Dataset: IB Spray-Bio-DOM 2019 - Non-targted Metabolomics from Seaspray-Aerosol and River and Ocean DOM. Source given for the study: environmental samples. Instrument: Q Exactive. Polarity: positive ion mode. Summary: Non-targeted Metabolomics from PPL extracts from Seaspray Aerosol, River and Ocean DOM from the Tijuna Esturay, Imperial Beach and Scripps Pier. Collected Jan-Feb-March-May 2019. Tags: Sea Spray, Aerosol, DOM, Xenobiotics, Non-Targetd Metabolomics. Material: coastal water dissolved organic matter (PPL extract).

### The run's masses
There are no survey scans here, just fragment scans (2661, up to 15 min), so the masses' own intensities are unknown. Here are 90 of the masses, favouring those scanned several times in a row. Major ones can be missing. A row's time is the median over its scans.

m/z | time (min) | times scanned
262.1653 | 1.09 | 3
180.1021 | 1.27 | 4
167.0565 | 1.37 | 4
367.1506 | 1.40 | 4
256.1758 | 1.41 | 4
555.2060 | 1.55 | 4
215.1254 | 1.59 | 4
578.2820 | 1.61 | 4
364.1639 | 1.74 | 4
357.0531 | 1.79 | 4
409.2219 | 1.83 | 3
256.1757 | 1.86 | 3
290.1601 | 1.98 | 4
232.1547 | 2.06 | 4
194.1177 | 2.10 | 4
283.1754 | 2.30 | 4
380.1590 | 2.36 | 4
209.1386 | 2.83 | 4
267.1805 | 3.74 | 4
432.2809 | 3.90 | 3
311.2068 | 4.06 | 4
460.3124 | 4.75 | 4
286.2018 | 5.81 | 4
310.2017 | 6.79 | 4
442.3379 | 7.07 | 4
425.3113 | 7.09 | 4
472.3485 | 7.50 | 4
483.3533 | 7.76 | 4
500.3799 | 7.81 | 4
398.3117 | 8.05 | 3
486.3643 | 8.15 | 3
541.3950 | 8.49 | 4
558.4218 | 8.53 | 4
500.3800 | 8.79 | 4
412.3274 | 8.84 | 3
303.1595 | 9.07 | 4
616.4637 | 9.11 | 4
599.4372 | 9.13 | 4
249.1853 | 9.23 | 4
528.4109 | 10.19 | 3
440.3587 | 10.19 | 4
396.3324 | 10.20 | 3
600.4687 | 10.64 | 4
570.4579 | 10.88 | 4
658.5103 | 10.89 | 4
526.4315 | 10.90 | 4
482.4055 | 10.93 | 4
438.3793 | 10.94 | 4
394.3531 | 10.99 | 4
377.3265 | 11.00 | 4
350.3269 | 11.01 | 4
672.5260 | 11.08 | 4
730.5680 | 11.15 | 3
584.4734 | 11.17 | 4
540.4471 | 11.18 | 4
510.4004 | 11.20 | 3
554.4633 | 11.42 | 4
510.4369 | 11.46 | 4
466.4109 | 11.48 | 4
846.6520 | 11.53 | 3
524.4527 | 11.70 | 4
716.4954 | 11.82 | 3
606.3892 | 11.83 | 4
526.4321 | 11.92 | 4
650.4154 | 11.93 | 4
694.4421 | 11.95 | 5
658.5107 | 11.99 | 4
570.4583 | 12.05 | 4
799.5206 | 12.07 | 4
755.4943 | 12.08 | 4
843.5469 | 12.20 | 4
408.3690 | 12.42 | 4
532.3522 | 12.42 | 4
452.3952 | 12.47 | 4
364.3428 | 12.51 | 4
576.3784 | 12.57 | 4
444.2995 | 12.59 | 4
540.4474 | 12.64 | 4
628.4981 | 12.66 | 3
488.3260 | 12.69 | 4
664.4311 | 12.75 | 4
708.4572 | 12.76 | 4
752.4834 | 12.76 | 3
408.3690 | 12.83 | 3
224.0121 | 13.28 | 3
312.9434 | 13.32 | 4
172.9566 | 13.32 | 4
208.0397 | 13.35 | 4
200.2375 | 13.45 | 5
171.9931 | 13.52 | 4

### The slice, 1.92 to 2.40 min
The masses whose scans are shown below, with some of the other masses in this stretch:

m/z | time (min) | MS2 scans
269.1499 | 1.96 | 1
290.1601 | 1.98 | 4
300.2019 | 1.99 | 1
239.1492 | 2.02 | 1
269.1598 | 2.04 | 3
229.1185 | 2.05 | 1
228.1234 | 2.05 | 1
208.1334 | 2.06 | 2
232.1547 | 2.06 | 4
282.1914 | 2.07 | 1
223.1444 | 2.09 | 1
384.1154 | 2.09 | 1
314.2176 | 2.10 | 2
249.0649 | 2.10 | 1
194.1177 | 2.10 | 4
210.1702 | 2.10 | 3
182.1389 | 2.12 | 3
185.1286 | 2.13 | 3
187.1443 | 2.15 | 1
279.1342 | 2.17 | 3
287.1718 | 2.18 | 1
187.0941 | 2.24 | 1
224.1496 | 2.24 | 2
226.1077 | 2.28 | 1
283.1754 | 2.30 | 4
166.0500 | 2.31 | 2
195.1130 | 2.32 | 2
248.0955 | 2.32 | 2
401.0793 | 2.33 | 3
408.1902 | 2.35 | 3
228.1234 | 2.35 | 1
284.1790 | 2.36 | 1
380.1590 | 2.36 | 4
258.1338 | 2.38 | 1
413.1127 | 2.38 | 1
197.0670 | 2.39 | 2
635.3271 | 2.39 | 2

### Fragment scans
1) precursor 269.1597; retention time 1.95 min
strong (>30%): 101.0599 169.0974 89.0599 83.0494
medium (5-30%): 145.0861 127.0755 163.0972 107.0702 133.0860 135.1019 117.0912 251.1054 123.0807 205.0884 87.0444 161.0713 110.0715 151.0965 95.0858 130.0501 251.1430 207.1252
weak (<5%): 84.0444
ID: Low-mass fragments fit 169.0974 C8H13N2O2+, 151.0965 C6H15O4+, 135.1019 C6H15O3+, 130.0501 C5H8NO3+, 117.0912 C6H13O2+, 110.0715 C5H8N3+, 107.0702 C4H11O3+, 89.0599 C4H9O2+. Often a marker: 89.0599 (polyethylene glycol unit); isomers are possible. Formula: undetermined. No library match.

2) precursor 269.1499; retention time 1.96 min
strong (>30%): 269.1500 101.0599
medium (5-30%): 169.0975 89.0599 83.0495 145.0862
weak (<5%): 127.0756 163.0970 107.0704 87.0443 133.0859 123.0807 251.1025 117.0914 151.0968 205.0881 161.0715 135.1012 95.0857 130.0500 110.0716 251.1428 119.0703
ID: Ion formula probably C13H21N2O4+. Estimated probability 0.82.
Peak formulas, by exact mass: 269.1500 C13H21N2O4+ (precursor); 169.0975 C8H13N2O2+; 163.0970 C7H15O4+; 151.0968 C6H15O4+; 145.0862 C7H13O3+; 135.1012 C6H15O3+; 130.0500 C5H8NO3+; 127.0756 C7H11O2+; 123.0807 C8H11O+; 119.0703 C5H11O3+; 117.0914 C6H13O2+; 107.0704 C4H11O3+; 101.0599 C5H9O2+; 95.0857 C7H11+; 89.0599 C4H9O2+; 87.0443 C4H7O2+; 83.0495 C5H7O+

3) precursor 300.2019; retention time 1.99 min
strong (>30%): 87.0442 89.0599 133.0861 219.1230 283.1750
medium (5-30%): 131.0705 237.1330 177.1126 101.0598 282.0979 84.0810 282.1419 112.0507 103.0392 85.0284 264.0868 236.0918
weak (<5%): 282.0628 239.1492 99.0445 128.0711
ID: Likely Hexaethylene glycol, OCCOCCOCCOCCOCCOCCO (C12H26O7, [M+NH4]+). Estimated probability 0.79. Class: Organooxygen compounds.
Peak formulas, by exact mass: 283.1750 C12H27O7+ (loss of NH3); 239.1492 C10H23O6+ (loss of C2H7NO); 237.1330 C10H21O6+; 219.1230 C10H19O5+; 131.0705 C6H11O3+; 103.0392 C4H7O3+; 101.0598 C5H9O2+; 99.0445 C5H7O2+; 89.0599 C4H9O2+; 87.0442 C4H7O2+; 85.0284 C4H5O2+
Candidates for C12H26O7 [M+NH4]+, with the chance of each: Hexaethylene glycol, OCCOCCOCCOCCOCCOCCO 79%; other 21%

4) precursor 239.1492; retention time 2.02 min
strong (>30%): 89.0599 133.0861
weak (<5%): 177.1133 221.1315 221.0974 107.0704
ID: Tentative formulas, best first: C10H23O6+ 0.67. If right, neutral C10H22O6, [M+H]+. Assuming C10H23O6+: fragments: 177.1133 C8H17O4+, 107.0704 C4H11O3+, 89.0599 C4H9O2+. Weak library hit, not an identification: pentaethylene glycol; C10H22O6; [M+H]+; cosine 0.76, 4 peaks.

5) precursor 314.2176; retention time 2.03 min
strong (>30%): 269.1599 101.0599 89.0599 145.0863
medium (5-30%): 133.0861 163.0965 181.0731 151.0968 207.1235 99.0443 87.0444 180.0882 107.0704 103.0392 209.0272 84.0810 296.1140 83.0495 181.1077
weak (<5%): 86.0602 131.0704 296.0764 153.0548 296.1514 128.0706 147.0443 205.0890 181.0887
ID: Likely formula C13H28O7 ([M+NH4]+, ion C13H32NO7+). Estimated probability 0.83.
Peak formulas, by exact mass: 269.1599 C11H25O7+ (loss of C2H7N); 181.1077 C7H17O5+; 163.0965 C7H15O4+; 153.0548 C8H9O3+; 151.0968 C6H15O4+; 145.0863 C7H13O3+; 131.0704 C6H11O3+; 107.0704 C4H11O3+; 103.0392 C4H7O3+; 101.0599 C5H9O2+; 99.0443 C5H7O2+; 89.0599 C4H9O2+; 87.0444 C4H7O2+; 83.0495 C5H7O+

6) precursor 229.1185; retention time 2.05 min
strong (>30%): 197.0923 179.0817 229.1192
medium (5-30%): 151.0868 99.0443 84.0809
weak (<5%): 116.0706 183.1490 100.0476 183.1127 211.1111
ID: Likely formula C10H16N2O4 ([M+H]+, ion C10H17N2O4+). Estimated probability 0.93.
Peak formulas, by exact mass: 229.1192 C10H17N2O4+ (precursor); 197.0923 C9H13N2O3+ (loss of CH4O); 183.1127 C9H15N2O2+ (loss of CH2O2); 179.0817 C9H11N2O2+; 151.0868 C8H11N2O+ (loss of C2H6O3); 116.0706 C5H10NO2+; 99.0443 C5H7O2+; 84.0809 C5H10N+
Candidates for C10H16N2O4 [M+H]+, with the chance of each: Ophiocoramide, COC(C)C1NC(=O)C2(O)CCCN2C1=O 31%; COC1=C(NC=CO)CC(O)(CO)CC1=N (in silico) 3%; other 66%

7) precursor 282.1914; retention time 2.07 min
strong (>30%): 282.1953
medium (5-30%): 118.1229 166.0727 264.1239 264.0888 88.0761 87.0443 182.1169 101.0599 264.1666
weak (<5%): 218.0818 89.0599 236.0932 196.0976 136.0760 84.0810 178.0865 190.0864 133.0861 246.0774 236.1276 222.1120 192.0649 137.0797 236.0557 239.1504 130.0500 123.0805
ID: Low-mass fragments fit 166.0727 C6H8N5O+, 118.1229 C6H16NO+, 89.0599 C4H9O2+, 88.0761 C4H10NO+. Often a marker: 89.0599 (polyethylene glycol unit); isomers are possible. Formula: undetermined. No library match.

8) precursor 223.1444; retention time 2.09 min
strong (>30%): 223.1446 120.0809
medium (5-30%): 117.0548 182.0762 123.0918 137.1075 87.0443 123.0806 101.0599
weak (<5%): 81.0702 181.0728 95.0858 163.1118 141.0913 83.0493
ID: Ion formula probably C12H19N2O2+. Estimated probability 0.81.
Peak formulas, by exact mass: 223.1446 C12H19N2O2+ (precursor); 163.1118 C11H15O+ (loss of CH4N2O); 141.0913 C8H13O2+ (loss of C4H6N2); 137.1075 C8H13N2+ (loss of C4H6O2); 123.0918 C7H11N2+; 123.0806 C8H11O+; 120.0809 C8H10N+; 101.0599 C5H9O2+; 95.0858 C7H11+; 87.0443 C4H7O2+; 83.0493 C5H7O+; 81.0702 C6H9+

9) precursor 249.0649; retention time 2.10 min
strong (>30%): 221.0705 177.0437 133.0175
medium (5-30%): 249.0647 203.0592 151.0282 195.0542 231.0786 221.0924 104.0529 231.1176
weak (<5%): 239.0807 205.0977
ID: Reads as calcium adduct ion (CaC8H17O6+). Estimated probability 0.62.

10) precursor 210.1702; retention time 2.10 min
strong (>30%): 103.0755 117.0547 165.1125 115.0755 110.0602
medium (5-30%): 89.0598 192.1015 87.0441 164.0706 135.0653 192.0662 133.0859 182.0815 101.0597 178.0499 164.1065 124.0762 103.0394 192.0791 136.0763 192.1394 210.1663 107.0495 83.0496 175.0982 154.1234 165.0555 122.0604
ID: Likely formula C9H20O4 ([M+NH4]+, ion C9H24NO4+). Estimated probability 0.89. Class: Organooxygen compounds. This scan alone may not settle the call.
Peak formulas, by exact mass: 165.1125 C7H17O4+ (loss of C2H7N); 115.0755 C6H11O2+; 103.0755 C5H11O2+; 103.0394 C4H7O3+; 101.0597 C5H9O2+; 89.0598 C4H9O2+; 87.0441 C4H7O2+; 83.0496 C5H7O+

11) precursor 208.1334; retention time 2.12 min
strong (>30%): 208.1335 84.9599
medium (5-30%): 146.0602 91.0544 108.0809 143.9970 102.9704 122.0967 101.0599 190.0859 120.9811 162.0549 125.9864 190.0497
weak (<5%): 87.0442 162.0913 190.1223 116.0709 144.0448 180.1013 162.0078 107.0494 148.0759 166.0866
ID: The ion is C12H18NO2+.

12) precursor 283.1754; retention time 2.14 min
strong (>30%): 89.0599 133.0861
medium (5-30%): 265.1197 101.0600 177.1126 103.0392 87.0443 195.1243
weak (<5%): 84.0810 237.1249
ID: Tentative formulas, best first: C12H27O7+ 0.70. If right, neutral C12H26O7, [M+H]+. Assuming C12H27O7+: assigned product ions: 177.1126 C8H17O4+, 103.0392 C4H7O3+, 101.0600 C5H9O2+, 89.0599 C4H9O2+, 87.0443 C4H7O2+. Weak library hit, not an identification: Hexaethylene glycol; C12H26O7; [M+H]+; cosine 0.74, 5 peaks.

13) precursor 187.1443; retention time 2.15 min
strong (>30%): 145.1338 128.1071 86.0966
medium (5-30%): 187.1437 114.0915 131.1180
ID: [M+H]+, C9H18N2O2, CC(=O)NCCCCCNC(C)=O, N-(5-acetamidopentyl)acetamide [level 2].
Peak formulas, by exact mass: 187.1437 C9H19N2O2+ (precursor); 145.1338 C7H17N2O+ (loss of C2H2O); 131.1180 C6H15N2O+ (loss of C3H4O); 128.1071 C7H14NO+ (loss of C2H5NO); 114.0915 C6H12NO+ (loss of C3H7NO); 86.0966 C5H12N+

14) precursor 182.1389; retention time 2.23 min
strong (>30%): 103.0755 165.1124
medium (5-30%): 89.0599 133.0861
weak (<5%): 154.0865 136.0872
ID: Likely Triethylene glycol monomethyl ether, COCCOCCOCCO (C7H16O4, [M+NH4]+). Estimated probability 0.80.
Peak formulas, by exact mass: 165.1124 C7H17O4+ (loss of NH3); 103.0755 C5H11O2+; 89.0599 C4H9O2+
Candidates for C7H16O4 [M+NH4]+, with the chance of each: Triethylene glycol monomethyl ether, COCCOCCOCCO 80%; other 20%

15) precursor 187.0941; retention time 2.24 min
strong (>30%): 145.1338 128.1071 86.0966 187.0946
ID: Formula: undetermined. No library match.

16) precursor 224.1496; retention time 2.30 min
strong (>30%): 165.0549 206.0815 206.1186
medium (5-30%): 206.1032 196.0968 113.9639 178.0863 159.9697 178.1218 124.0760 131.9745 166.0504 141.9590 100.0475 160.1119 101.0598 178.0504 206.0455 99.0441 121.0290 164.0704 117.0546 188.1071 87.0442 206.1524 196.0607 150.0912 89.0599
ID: Ion formula probably C9H22NO5+. This ion alone may not settle the call. Some main peaks are unassigned, so the spectrum may be mixed.

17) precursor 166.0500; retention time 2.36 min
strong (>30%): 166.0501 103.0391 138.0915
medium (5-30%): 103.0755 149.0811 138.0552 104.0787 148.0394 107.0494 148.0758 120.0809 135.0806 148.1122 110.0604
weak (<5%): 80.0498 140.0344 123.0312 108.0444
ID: Ion formula probably C8H8NO3+.

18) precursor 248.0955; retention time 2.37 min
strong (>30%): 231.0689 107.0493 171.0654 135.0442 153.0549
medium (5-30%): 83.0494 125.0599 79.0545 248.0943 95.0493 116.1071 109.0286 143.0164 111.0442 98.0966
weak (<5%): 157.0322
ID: Ion formula probably C10H18NO4S+. Estimated probability 0.77.
Peak formulas, by exact mass: 248.0943 C10H18NO4S+ (precursor); 231.0689 C10H15O4S+ (loss of NH3); 171.0654 C8H11O4+ (loss of C2H7NS); 157.0322 C7H9O2S+ (loss of C3H9NO2); 153.0549 C8H9O3+; 143.0164 C6H7O2S+; 135.0442 C8H7O2+; 125.0599 C7H9O2+; 111.0442 C6H7O2+; 109.0286 C6H5O2+; 107.0493 C7H7O+; 95.0493 C6H7O+; 83.0494 C5H7O+; 79.0545 C6H7+

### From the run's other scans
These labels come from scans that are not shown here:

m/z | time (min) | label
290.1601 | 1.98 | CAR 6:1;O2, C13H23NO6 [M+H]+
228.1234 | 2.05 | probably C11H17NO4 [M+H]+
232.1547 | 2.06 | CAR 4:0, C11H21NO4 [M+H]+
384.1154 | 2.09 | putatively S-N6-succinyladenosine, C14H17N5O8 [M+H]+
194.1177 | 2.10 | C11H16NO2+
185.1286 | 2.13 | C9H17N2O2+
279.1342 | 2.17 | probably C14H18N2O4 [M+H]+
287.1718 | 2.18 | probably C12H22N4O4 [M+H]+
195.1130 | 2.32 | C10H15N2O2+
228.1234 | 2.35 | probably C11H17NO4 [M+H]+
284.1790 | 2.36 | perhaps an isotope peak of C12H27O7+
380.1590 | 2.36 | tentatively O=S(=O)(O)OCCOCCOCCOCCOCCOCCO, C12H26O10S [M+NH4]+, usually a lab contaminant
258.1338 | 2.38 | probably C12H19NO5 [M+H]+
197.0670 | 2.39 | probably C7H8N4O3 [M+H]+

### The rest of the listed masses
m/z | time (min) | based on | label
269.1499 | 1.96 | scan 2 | tentatively C13H21N2O4+
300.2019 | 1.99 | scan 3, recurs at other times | likely Hexaethylene glycol, C12H26O7 [M+NH4]+, usually a lab contaminant (perhaps background, or a peak's tail)
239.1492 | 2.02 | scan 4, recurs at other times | unknown (perhaps background, or a peak's tail)
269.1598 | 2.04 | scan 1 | unknown
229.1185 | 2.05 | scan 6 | probably C10H16N2O4 [M+H]+
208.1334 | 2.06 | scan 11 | probably C12H18NO2+
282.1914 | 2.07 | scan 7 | unknown
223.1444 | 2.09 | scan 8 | tentatively C12H19N2O2+
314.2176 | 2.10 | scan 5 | probably C13H28O7 [M+NH4]+
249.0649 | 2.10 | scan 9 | probably a calcium adduct ion
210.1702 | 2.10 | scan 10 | probably C9H20O4 [M+NH4]+
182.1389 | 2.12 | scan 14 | likely Triethylene glycol monomethyl ether, C7H16O4 [M+NH4]+, usually a lab contaminant
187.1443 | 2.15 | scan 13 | putatively N-(5-acetamidopentyl)acetamide, C9H18N2O2 [M+H]+
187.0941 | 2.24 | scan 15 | unknown
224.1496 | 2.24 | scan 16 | tentatively C9H22NO5+ (the spectrum may be mixed)
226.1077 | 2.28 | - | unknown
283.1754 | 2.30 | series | probably a PEG-type polymer or detergent, one of a series 44.026 Da apart in neutral mass
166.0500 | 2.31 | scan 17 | tentatively C8H8NO3+
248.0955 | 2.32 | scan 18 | tentatively C10H18NO4S+
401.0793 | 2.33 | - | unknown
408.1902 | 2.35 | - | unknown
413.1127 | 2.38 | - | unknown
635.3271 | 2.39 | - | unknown